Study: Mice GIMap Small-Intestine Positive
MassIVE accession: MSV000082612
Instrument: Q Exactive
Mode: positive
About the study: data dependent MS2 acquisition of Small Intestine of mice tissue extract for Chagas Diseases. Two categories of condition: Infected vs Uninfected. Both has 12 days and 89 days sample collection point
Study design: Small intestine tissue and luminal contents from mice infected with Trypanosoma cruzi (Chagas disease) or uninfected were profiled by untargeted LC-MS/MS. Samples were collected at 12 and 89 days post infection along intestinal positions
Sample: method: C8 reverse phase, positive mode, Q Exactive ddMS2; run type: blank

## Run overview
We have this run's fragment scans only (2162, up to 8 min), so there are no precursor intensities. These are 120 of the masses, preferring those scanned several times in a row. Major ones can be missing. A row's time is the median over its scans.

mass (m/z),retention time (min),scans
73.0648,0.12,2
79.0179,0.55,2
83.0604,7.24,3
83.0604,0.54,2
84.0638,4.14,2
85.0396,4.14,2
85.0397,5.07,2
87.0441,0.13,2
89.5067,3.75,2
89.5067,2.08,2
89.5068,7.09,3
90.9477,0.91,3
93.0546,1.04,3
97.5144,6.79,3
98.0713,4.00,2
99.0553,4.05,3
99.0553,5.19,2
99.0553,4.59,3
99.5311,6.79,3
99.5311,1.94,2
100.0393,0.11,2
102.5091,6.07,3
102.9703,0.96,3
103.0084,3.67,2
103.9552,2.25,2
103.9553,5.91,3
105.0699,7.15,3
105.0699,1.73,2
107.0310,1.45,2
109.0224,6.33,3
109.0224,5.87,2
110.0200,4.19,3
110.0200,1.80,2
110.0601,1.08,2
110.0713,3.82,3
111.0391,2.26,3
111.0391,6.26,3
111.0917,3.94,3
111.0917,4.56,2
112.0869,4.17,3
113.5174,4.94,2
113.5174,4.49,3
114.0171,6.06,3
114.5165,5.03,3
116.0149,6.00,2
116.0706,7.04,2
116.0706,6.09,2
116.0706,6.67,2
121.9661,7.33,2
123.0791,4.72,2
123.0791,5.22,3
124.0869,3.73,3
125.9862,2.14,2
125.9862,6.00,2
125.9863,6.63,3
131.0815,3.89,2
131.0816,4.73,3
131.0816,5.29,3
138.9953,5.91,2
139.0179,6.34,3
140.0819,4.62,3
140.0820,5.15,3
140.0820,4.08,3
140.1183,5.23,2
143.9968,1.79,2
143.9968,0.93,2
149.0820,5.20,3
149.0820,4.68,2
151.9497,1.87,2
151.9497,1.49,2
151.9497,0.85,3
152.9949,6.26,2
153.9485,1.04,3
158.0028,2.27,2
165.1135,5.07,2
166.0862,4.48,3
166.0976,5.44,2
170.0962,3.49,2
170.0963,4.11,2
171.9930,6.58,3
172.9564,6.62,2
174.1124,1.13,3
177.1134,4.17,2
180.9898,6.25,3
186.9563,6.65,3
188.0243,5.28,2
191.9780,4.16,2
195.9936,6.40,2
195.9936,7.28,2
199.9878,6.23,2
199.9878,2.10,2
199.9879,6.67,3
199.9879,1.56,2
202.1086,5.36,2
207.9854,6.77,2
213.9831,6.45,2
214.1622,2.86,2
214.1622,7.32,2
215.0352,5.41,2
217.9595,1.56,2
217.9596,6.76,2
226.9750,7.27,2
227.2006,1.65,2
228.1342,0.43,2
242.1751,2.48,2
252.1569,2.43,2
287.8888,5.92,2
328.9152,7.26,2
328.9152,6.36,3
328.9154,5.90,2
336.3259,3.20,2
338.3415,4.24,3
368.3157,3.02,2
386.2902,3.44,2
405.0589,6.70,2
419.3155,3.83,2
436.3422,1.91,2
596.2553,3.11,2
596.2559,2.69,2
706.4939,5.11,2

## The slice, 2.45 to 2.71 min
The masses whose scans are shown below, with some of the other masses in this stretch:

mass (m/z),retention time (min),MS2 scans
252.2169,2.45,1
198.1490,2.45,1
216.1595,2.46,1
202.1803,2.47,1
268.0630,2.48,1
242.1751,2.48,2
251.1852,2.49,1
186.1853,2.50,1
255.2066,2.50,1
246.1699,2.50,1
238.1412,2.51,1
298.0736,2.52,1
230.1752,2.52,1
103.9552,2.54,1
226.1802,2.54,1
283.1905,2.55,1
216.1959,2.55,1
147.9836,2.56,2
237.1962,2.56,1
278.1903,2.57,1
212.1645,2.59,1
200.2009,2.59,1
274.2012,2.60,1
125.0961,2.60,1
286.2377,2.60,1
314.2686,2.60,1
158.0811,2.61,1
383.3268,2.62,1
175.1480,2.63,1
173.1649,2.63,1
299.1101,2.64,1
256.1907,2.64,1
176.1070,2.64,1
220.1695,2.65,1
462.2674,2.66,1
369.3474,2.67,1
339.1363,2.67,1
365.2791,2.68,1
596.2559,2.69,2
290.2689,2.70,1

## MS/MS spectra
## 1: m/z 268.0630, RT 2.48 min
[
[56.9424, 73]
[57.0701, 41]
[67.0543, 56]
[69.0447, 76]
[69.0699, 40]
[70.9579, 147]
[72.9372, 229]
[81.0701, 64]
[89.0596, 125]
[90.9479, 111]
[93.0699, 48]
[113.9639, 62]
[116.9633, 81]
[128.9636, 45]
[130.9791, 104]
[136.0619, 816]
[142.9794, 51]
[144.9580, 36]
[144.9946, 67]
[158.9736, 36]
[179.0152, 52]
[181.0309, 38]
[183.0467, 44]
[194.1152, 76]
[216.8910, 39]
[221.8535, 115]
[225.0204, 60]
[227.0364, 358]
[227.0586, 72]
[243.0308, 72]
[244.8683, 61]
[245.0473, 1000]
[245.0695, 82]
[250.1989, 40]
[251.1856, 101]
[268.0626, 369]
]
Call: By mass alone: 136.0619 C5H6N5+, 89.0596 C4H9O2+, 81.0701 C6H9+, 67.0543 C5H7+.

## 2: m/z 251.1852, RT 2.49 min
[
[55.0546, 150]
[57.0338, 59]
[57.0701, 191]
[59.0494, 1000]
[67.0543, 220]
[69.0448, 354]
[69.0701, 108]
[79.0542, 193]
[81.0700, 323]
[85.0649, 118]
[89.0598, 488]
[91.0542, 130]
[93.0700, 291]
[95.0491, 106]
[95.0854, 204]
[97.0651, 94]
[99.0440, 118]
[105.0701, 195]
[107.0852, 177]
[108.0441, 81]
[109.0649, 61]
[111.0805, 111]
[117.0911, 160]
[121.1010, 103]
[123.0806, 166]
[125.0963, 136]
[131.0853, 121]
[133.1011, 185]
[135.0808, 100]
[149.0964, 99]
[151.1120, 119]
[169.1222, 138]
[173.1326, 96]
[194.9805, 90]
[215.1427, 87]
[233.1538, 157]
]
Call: Ion C12H27O5+, likely [M+H]+ of C12H26O5; structure open.
Fragment ions:
m/z 169.1222 C10H17O2+
m/z 151.1120 C10H15O+
m/z 149.0964 C10H13O+
m/z 135.0808 C9H11O+
m/z 133.1011 C10H13+
m/z 131.0853 C10H11+
m/z 125.0963 C8H13O+
m/z 123.0806 C8H11O+
m/z 121.1010 C9H13+
m/z 117.0911 C6H13O2+
m/z 111.0805 C7H11O+
m/z 109.0649 C7H9O+
m/z 107.0852 C8H11+
m/z 105.0701 C8H9+
m/z 99.0440 C5H7O2+
m/z 97.0651 C6H9O+
m/z 95.0854 C7H11+
m/z 95.0491 C6H7O+
m/z 93.0700 C7H9+
m/z 91.0542 C7H7+
m/z 89.0598 C4H9O2+
m/z 85.0649 C5H9O+
m/z 81.0700 C6H9+
m/z 79.0542 C6H7+
m/z 69.0701 C5H9+
m/z 67.0543 C5H7+
m/z 59.0494 C3H7O+
m/z 57.0701 C4H9+
m/z 57.0338 C3H5O+
m/z 55.0546 C4H7+

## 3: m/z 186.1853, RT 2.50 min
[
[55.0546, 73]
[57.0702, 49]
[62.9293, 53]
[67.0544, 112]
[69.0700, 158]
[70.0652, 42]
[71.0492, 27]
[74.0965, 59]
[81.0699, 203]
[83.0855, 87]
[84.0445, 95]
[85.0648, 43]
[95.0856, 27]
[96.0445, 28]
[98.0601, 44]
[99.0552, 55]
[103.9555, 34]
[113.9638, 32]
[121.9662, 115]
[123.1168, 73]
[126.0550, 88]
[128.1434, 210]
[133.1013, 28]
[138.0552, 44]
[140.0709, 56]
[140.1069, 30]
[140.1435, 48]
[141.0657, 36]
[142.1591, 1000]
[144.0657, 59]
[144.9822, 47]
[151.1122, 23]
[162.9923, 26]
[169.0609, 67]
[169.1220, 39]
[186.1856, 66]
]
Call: Ion C11H24NO+, likely [M+H]+ of C11H23NO; structure open.
Fragment ions:
m/z 186.1856 C11H24NO+ precursor
m/z 142.1591 C9H20N+ (loss of C2H4O)
m/z 140.1435 C9H18N+ (loss of C2H6O)
m/z 128.1434 C8H18N+ (loss of C3H6O)
m/z 123.1168 C9H15+
m/z 85.0648 C5H9O+
m/z 83.0855 C6H11+
m/z 81.0699 C6H9+
m/z 74.0965 C4H12N+
m/z 70.0652 C4H8N+
m/z 69.0700 C5H9+
m/z 67.0544 C5H7+
m/z 57.0702 C4H9+
m/z 55.0546 C4H7+

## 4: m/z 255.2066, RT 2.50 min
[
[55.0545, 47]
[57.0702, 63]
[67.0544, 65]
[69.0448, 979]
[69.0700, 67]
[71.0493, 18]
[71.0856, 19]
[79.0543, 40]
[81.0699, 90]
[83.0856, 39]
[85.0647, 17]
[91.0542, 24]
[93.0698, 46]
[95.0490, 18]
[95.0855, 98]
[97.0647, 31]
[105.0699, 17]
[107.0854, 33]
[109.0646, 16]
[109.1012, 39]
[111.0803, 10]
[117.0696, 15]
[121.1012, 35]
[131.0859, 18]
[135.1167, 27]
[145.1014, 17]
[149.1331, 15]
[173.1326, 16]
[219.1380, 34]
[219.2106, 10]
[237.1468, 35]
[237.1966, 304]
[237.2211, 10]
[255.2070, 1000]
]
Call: The ion is C14H27N2O2+.
Fragment ions:
m/z 255.2070 C14H27N2O2+ precursor
m/z 237.1966 C14H25N2O+ (loss of H2O)
m/z 95.0855 C7H11+
m/z 93.0698 C7H9+
m/z 83.0856 C6H11+
m/z 81.0699 C6H9+
m/z 79.0543 C6H7+
m/z 69.0700 C5H9+
m/z 69.0448 C3H5N2+
m/z 67.0544 C5H7+
m/z 57.0702 C4H9+
m/z 55.0545 C4H7+

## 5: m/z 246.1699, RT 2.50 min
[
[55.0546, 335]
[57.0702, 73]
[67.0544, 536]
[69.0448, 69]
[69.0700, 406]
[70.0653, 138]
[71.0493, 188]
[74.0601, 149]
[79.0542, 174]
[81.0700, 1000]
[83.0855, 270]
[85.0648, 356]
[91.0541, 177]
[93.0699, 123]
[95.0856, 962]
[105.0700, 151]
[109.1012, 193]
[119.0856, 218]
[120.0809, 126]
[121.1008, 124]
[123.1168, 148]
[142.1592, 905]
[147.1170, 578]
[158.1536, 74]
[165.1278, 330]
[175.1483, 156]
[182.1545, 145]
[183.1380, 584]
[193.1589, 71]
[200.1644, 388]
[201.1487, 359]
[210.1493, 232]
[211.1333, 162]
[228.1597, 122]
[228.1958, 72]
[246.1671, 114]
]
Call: The ion is C12H24NO4+.
Fragment ions:
m/z 246.1671 C12H24NO4+ precursor
m/z 228.1597 C12H22NO3+ (loss of H2O)
m/z 211.1333 C12H19O3+ (loss of H2O + NH3)
m/z 210.1493 C12H20NO2+ (loss of 2 H2O)
m/z 201.1487 C11H21O3+ (loss of CH3NO)
m/z 200.1644 C11H22NO2+ (loss of CH2O2)
m/z 183.1380 C11H19O2+ (loss of CH5NO2)
m/z 182.1545 C11H20NO+ (loss of CH2O2 + H2O)
m/z 165.1278 C11H17O+
m/z 158.1536 C9H20NO+ (loss of C3H4O3)
m/z 147.1170 C11H15+
m/z 142.1592 C9H20N+
m/z 123.1168 C9H15+
m/z 121.1008 C9H13+
m/z 120.0809 C8H10N+
m/z 119.0856 C9H11+
m/z 109.1012 C8H13+
m/z 105.0700 C8H9+
m/z 95.0856 C7H11+
m/z 93.0699 C7H9+
m/z 91.0541 C7H7+
m/z 85.0648 C5H9O+
m/z 83.0855 C6H11+
m/z 81.0700 C6H9+
m/z 79.0542 C6H7+
m/z 74.0601 C3H8NO+
m/z 71.0493 C4H7O+
m/z 70.0653 C4H8N+
m/z 69.0700 C5H9+
m/z 67.0544 C5H7+
m/z 57.0702 C4H9+
m/z 55.0546 C4H7+

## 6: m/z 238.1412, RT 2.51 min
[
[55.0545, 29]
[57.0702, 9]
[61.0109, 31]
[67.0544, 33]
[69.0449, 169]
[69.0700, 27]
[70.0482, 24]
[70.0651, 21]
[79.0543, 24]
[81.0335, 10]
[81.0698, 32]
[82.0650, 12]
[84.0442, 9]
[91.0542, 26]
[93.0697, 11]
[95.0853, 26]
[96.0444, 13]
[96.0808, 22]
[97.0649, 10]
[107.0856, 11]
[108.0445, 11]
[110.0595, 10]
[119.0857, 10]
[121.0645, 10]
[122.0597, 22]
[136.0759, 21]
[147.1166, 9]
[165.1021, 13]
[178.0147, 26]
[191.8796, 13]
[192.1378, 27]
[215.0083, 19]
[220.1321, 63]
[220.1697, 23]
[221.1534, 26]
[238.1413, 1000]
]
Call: The ion is C11H21NNaO3+. Another ion of the same compound would help confirm this.

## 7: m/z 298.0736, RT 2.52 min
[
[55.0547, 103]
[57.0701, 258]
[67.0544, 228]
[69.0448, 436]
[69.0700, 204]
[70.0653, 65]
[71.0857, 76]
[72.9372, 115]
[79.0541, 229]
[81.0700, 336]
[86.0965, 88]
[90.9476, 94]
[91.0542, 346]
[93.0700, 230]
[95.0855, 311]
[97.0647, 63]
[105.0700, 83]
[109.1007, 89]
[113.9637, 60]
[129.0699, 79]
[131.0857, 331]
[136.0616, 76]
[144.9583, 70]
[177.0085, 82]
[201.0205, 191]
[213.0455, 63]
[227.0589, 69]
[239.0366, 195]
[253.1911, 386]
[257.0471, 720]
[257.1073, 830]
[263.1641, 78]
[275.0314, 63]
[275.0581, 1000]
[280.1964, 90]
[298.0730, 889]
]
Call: By mass alone: 131.0857 C10H11+, 129.0699 C10H9+, 109.1007 C8H13+, 105.0700 C8H9+, 97.0647 C6H9O+, 95.0855 C7H11+, 93.0700 C7H9+, 91.0542 C7H7+, 86.0965 C5H12N+, 81.0700 C6H9+, 79.0541 C6H7+, 71.0857 C5H11+, 70.0653 C4H8N+, 69.0700 C5H9+, 69.0448 C3H5N2+, 67.0544 C5H7+, 57.0701 C4H9+, 55.0547 C4H7+.

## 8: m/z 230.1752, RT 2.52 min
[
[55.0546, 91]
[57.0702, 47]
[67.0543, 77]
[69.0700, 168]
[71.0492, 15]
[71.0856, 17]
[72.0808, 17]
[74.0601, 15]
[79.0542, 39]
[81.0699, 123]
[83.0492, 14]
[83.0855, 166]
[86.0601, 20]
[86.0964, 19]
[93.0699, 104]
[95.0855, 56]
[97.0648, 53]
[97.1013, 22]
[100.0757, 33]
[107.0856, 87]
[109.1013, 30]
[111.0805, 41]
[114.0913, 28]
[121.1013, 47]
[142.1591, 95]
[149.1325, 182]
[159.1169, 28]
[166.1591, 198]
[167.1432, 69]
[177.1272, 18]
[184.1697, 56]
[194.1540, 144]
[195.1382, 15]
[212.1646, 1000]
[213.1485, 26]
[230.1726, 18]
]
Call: Ion C12H24NO3+, likely [M+H]+ of C12H23NO3; structure open. Likely class: Fatty Acyls.
Fragment ions:
m/z 230.1726 C12H24NO3+ precursor
m/z 212.1646 C12H22NO2+ (loss of H2O)
m/z 194.1540 C12H20NO+ (loss of 2 H2O)
m/z 184.1697 C11H22NO+ (loss of CH2O2)
m/z 167.1432 C11H19O+ (loss of CH5NO2)
m/z 166.1591 C11H20N+ (loss of CH2O2 + H2O)
m/z 149.1325 C11H17+
m/z 142.1591 C9H20N+ (loss of C3H4O3)
m/z 121.1013 C9H13+
m/z 111.0805 C7H11O+
m/z 107.0856 C8H11+
m/z 97.0648 C6H9O+
m/z 95.0855 C7H11+
m/z 93.0699 C7H9+
m/z 83.0855 C6H11+
m/z 81.0699 C6H9+
m/z 69.0700 C5H9+
m/z 67.0543 C5H7+
m/z 57.0702 C4H9+
m/z 55.0546 C4H7+
Ranked candidates for C12H23NO3 [M+H]+:
12-amino-12-oxododecanoic acid, NC(=O)CCCCCCCCCCC(=O)O (in silico), p=0.21
none of these, p=0.79

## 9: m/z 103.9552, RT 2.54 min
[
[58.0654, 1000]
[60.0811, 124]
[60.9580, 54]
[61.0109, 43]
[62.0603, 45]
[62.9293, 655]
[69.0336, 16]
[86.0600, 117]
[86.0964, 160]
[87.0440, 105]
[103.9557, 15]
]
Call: Unassigned.

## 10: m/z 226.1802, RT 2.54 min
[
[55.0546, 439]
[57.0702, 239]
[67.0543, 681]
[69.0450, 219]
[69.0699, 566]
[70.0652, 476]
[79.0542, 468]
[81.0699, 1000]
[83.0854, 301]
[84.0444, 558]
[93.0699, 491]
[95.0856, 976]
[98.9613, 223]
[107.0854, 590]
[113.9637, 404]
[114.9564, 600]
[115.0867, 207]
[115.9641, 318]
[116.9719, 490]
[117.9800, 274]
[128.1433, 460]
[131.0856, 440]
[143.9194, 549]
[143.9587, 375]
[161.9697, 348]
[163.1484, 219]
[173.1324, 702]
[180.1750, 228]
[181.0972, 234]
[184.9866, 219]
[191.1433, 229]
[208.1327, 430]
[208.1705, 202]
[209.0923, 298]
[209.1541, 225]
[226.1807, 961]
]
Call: The ion is C13H24NO2+.
Fragment ions:
m/z 226.1807 C13H24NO2+ precursor
m/z 209.1541 C13H21O2+ (loss of NH3)
m/z 208.1705 C13H22NO+ (loss of H2O)
m/z 191.1433 C13H19O+ (loss of H2O + NH3)
m/z 180.1750 C12H22N+ (loss of CH2O2)
m/z 173.1324 C13H17+ (loss of 2 H2O + NH3)
m/z 163.1484 C12H19+ (loss of CH5NO2)
m/z 131.0856 C10H11+
m/z 107.0854 C8H11+
m/z 95.0856 C7H11+
m/z 93.0699 C7H9+
m/z 83.0854 C6H11+
m/z 81.0699 C6H9+
m/z 79.0542 C6H7+
m/z 69.0699 C5H9+
m/z 67.0543 C5H7+
m/z 57.0702 C4H9+
m/z 55.0546 C4H7+

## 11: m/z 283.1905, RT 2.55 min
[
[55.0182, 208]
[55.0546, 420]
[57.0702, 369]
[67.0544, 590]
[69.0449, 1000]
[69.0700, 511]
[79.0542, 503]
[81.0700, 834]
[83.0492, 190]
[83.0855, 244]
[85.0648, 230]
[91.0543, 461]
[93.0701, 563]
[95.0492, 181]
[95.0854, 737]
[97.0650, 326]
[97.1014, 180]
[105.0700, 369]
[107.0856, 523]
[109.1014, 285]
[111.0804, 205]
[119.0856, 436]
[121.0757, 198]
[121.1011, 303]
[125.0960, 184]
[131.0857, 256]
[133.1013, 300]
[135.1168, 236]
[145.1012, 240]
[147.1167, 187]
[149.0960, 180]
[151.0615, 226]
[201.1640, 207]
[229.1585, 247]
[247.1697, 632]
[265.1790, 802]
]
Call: The ion is C16H27O4+.
Fragment ions:
m/z 265.1790 C16H25O3+ (loss of H2O)
m/z 247.1697 C16H23O2+ (loss of 2 H2O)
m/z 229.1585 C16H21O+ (loss of 3 H2O)
m/z 201.1640 C15H21+
m/z 149.0960 C10H13O+
m/z 147.1167 C11H15+
m/z 145.1012 C11H13+
m/z 135.1168 C10H15+
m/z 133.1013 C10H13+
m/z 131.0857 C10H11+
m/z 125.0960 C8H13O+
m/z 121.1011 C9H13+
m/z 119.0856 C9H11+
m/z 111.0804 C7H11O+
m/z 109.1014 C8H13+
m/z 107.0856 C8H11+
m/z 105.0700 C8H9+
m/z 97.1014 C7H13+
m/z 97.0650 C6H9O+
m/z 95.0854 C7H11+
m/z 95.0492 C6H7O+
m/z 93.0701 C7H9+
m/z 91.0543 C7H7+
m/z 85.0648 C5H9O+
m/z 83.0855 C6H11+
m/z 83.0492 C5H7O+
m/z 81.0700 C6H9+
m/z 79.0542 C6H7+
m/z 69.0700 C5H9+
m/z 67.0544 C5H7+
m/z 57.0702 C4H9+
m/z 55.0546 C4H7+
m/z 55.0182 C3H3O+

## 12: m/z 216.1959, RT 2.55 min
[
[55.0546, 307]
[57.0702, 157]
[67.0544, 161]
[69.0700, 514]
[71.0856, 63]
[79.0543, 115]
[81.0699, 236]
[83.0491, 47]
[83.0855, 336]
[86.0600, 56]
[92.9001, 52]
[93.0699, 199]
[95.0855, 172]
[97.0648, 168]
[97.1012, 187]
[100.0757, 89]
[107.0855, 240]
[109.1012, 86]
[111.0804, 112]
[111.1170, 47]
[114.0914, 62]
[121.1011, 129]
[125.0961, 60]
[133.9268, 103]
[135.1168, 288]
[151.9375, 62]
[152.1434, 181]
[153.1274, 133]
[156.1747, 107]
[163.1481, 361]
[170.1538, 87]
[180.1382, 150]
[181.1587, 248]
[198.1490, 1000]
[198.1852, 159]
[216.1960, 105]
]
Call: The ion is C12H26NO2+.
Fragment ions:
m/z 216.1960 C12H26NO2+ precursor
m/z 198.1852 C12H24NO+ (loss of H2O)
m/z 181.1587 C12H21O+ (loss of H2O + NH3)
m/z 170.1538 C10H20NO+ (loss of C2H6O)
m/z 163.1481 C12H19+ (loss of 2 H2O + NH3)
m/z 156.1747 C10H22N+ (loss of C2H4O2)
m/z 153.1274 C10H17O+
m/z 152.1434 C10H18N+
m/z 135.1168 C10H15+
m/z 121.1011 C9H13+
m/z 114.0914 C6H12NO+
m/z 111.1170 C8H15+
m/z 111.0804 C7H11O+
m/z 109.1012 C8H13+
m/z 107.0855 C8H11+
m/z 100.0757 C5H10NO+
m/z 97.1012 C7H13+
m/z 97.0648 C6H9O+
m/z 95.0855 C7H11+
m/z 93.0699 C7H9+
m/z 86.0600 C4H8NO+
m/z 83.0855 C6H11+
m/z 83.0491 C5H7O+
m/z 81.0699 C6H9+
m/z 79.0543 C6H7+
m/z 71.0856 C5H11+
m/z 69.0700 C5H9+
m/z 67.0544 C5H7+
m/z 57.0702 C4H9+
m/z 55.0546 C4H7+
Ranked candidates for C12H25NO2 [M+H]+:
12-hydroxydodecanamide, NC(=O)CCCCCCCCCCCO, p=0.15
3-hydroxydodecanamide, CCCCCCCCCC(O)CC(N)=O, p=0.07
none of these, p=0.78

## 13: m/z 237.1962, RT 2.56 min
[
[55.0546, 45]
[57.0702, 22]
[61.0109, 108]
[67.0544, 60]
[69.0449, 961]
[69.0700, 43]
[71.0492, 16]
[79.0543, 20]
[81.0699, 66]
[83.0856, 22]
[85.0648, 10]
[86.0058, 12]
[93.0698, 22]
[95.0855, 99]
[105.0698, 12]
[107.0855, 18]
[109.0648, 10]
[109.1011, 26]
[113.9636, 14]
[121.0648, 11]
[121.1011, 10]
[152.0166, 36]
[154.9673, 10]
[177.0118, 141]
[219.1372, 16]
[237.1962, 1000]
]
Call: Ion C14H25N2O+, likely [M+H]+ of C14H24N2O; structure open.
Fragment ions:
m/z 237.1962 C14H25N2O+ precursor
m/z 95.0855 C7H11+
m/z 81.0699 C6H9+
m/z 69.0700 C5H9+
m/z 69.0449 C3H5N2+
m/z 67.0544 C5H7+
m/z 55.0546 C4H7+

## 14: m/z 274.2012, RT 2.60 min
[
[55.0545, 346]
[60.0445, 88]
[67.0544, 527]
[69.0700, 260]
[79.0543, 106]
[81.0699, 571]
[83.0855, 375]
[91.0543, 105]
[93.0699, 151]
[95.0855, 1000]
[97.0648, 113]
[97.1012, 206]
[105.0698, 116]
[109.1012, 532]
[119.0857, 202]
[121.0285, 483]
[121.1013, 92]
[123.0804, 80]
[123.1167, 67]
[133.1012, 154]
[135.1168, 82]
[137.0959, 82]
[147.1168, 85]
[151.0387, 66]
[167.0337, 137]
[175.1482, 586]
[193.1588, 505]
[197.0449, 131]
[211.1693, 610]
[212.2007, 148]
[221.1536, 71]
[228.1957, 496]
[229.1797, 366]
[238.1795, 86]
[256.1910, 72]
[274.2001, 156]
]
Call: The ion is C14H28NO4+.
Fragment ions:
m/z 274.2001 C14H28NO4+ precursor
m/z 256.1910 C14H26NO3+ (loss of H2O)
m/z 238.1795 C14H24NO2+ (loss of 2 H2O)
m/z 229.1797 C13H25O3+ (loss of CH3NO)
m/z 228.1957 C13H26NO2+ (loss of CH2O2)
m/z 221.1536 C14H21O2+ (loss of 2 H2O + NH3)
m/z 212.2007 C13H26NO+ (loss of CH2O3)
m/z 211.1693 C13H23O2+ (loss of CH5NO2)
m/z 193.1588 C13H21O+
m/z 175.1482 C13H19+
m/z 147.1168 C11H15+
m/z 137.0959 C9H13O+
m/z 135.1168 C10H15+
m/z 133.1012 C10H13+
m/z 123.1167 C9H15+
m/z 123.0804 C8H11O+
m/z 121.1013 C9H13+
m/z 121.0285 C7H5O2+
m/z 119.0857 C9H11+
m/z 109.1012 C8H13+
m/z 105.0698 C8H9+
m/z 97.1012 C7H13+
m/z 97.0648 C6H9O+
m/z 95.0855 C7H11+
m/z 93.0699 C7H9+
m/z 91.0543 C7H7+
m/z 83.0855 C6H11+
m/z 81.0699 C6H9+
m/z 79.0543 C6H7+
m/z 69.0700 C5H9+
m/z 67.0544 C5H7+
m/z 55.0545 C4H7+

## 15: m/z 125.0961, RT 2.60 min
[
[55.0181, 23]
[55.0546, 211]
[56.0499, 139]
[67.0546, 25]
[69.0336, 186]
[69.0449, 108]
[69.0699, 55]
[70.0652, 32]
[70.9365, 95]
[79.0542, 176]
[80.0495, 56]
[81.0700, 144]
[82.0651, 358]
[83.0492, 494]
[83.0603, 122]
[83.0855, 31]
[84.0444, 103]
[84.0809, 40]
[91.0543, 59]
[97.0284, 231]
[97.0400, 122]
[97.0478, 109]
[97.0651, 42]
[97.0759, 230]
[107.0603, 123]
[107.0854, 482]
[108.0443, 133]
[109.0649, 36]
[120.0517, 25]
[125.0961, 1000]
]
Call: Ion C8H13O+, likely [M+H]+ of C8H12O; structure open.

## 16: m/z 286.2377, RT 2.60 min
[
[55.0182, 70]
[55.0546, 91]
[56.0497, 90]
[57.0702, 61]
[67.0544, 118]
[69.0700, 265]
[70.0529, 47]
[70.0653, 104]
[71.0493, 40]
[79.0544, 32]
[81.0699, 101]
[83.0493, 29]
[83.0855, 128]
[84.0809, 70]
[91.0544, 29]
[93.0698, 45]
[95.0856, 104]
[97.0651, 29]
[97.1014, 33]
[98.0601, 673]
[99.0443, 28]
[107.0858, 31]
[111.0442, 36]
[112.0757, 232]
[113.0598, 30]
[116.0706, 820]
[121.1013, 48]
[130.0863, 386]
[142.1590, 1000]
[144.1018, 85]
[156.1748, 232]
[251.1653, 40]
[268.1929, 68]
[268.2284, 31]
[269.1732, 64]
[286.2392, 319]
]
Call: Tentative composition C16H32NO3+.
Fragment ions:
m/z 286.2392 C16H32NO3+ precursor
m/z 156.1748 C10H22N+
m/z 144.1018 C7H14NO2+
m/z 142.1590 C9H20N+
m/z 130.0863 C6H12NO2+
m/z 121.1013 C9H13+
m/z 116.0706 C5H10NO2+
m/z 112.0757 C6H10NO+
m/z 98.0601 C5H8NO+
m/z 95.0856 C7H11+
m/z 93.0698 C7H9+
m/z 84.0809 C5H10N+
m/z 83.0855 C6H11+
m/z 81.0699 C6H9+
m/z 70.0653 C4H8N+
m/z 69.0700 C5H9+
m/z 67.0544 C5H7+
m/z 57.0702 C4H9+
m/z 56.0497 C3H6N+
m/z 55.0546 C4H7+
m/z 55.0182 C3H3O+

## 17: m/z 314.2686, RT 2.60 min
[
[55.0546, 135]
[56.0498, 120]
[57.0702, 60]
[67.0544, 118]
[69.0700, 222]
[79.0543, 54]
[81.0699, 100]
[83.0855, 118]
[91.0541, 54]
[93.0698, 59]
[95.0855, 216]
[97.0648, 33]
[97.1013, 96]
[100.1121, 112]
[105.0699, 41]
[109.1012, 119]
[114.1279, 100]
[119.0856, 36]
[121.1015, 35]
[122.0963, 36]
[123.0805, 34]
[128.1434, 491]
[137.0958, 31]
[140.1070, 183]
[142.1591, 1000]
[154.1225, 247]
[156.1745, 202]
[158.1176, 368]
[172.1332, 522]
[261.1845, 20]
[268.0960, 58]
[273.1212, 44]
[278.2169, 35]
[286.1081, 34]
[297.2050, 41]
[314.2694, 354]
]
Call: The ion is C18H36NO3+.
Fragment ions:
m/z 314.2694 C18H36NO3+ precursor
m/z 172.1332 C9H18NO2+
m/z 158.1176 C8H16NO2+
m/z 156.1745 C10H22N+
m/z 154.1225 C9H16NO+
m/z 142.1591 C9H20N+
m/z 140.1070 C8H14NO+
m/z 128.1434 C8H18N+
m/z 114.1279 C7H16N+
m/z 109.1012 C8H13+
m/z 105.0699 C8H9+
m/z 100.1121 C6H14N+
m/z 97.1013 C7H13+
m/z 95.0855 C7H11+
m/z 93.0698 C7H9+
m/z 91.0541 C7H7+
m/z 83.0855 C6H11+
m/z 81.0699 C6H9+
m/z 79.0543 C6H7+
m/z 69.0700 C5H9+
m/z 67.0544 C5H7+
m/z 57.0702 C4H9+
m/z 56.0498 C3H6N+
m/z 55.0546 C4H7+

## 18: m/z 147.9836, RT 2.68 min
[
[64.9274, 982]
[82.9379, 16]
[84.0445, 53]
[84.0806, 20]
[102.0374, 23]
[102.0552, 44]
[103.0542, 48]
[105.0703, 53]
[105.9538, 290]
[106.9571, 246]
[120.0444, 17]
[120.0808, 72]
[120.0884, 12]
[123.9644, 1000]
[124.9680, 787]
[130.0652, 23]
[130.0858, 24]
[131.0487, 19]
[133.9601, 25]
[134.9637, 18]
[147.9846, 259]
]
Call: Reads as inorganic or metal-containing ion.

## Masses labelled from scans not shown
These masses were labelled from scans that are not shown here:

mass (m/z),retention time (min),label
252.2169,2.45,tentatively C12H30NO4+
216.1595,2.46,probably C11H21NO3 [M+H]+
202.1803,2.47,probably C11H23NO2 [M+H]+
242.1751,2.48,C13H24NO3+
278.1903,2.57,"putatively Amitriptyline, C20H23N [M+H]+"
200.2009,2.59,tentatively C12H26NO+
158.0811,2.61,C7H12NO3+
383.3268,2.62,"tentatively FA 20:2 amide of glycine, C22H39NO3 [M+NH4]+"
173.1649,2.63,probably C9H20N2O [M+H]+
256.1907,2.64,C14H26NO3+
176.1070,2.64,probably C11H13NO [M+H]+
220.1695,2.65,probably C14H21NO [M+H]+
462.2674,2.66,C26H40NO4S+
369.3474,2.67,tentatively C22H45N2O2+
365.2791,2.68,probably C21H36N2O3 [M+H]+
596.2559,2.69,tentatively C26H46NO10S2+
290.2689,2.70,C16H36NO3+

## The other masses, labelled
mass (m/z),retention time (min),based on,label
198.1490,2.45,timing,probably [M+H-H2O]+ of the molecule that gives 216.1595 (C11H21NO3)
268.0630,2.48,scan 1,not assigned
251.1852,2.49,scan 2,probably C12H26O5 [M+H]+
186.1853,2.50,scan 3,probably C11H23NO [M+H]+
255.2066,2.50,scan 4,C14H27N2O2+
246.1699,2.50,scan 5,C12H24NO4+
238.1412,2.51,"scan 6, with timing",probably [M+Na]+ of the molecule that gives 216.1595 (C11H21NO3)
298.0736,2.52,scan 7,not assigned
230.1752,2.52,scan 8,probably C12H23NO3 [M+H]+
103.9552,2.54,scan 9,not assigned
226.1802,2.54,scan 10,C13H24NO2+
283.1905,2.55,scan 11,C16H27O4+
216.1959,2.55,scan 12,C12H26NO2+
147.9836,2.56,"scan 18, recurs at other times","probably an inorganic or metal-containing ion (perhaps background, or a peak's tail)"
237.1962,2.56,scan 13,probably C14H24N2O [M+H]+
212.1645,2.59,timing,probably [M+H-H2O]+ of the molecule that gives 230.1752 (C12H23NO3)
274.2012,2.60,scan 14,C14H28NO4+
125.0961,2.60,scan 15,probably C8H12O [M+H]+
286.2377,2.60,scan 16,tentatively C16H32NO3+
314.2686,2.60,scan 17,C18H36NO3+
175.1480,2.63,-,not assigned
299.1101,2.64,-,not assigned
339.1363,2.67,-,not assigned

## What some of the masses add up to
- At 2.46 min, 3 masses probably come from one molecule, C11H21NO3: 216.1595 [M+H]+, 238.1412 [M+Na]+ and 198.1490 [M+H-H2O]+.
- At 2.52 min, 2 masses probably come from one molecule, C12H23NO3: 230.1752 [M+H]+ and 212.1645 [M+H-H2O]+.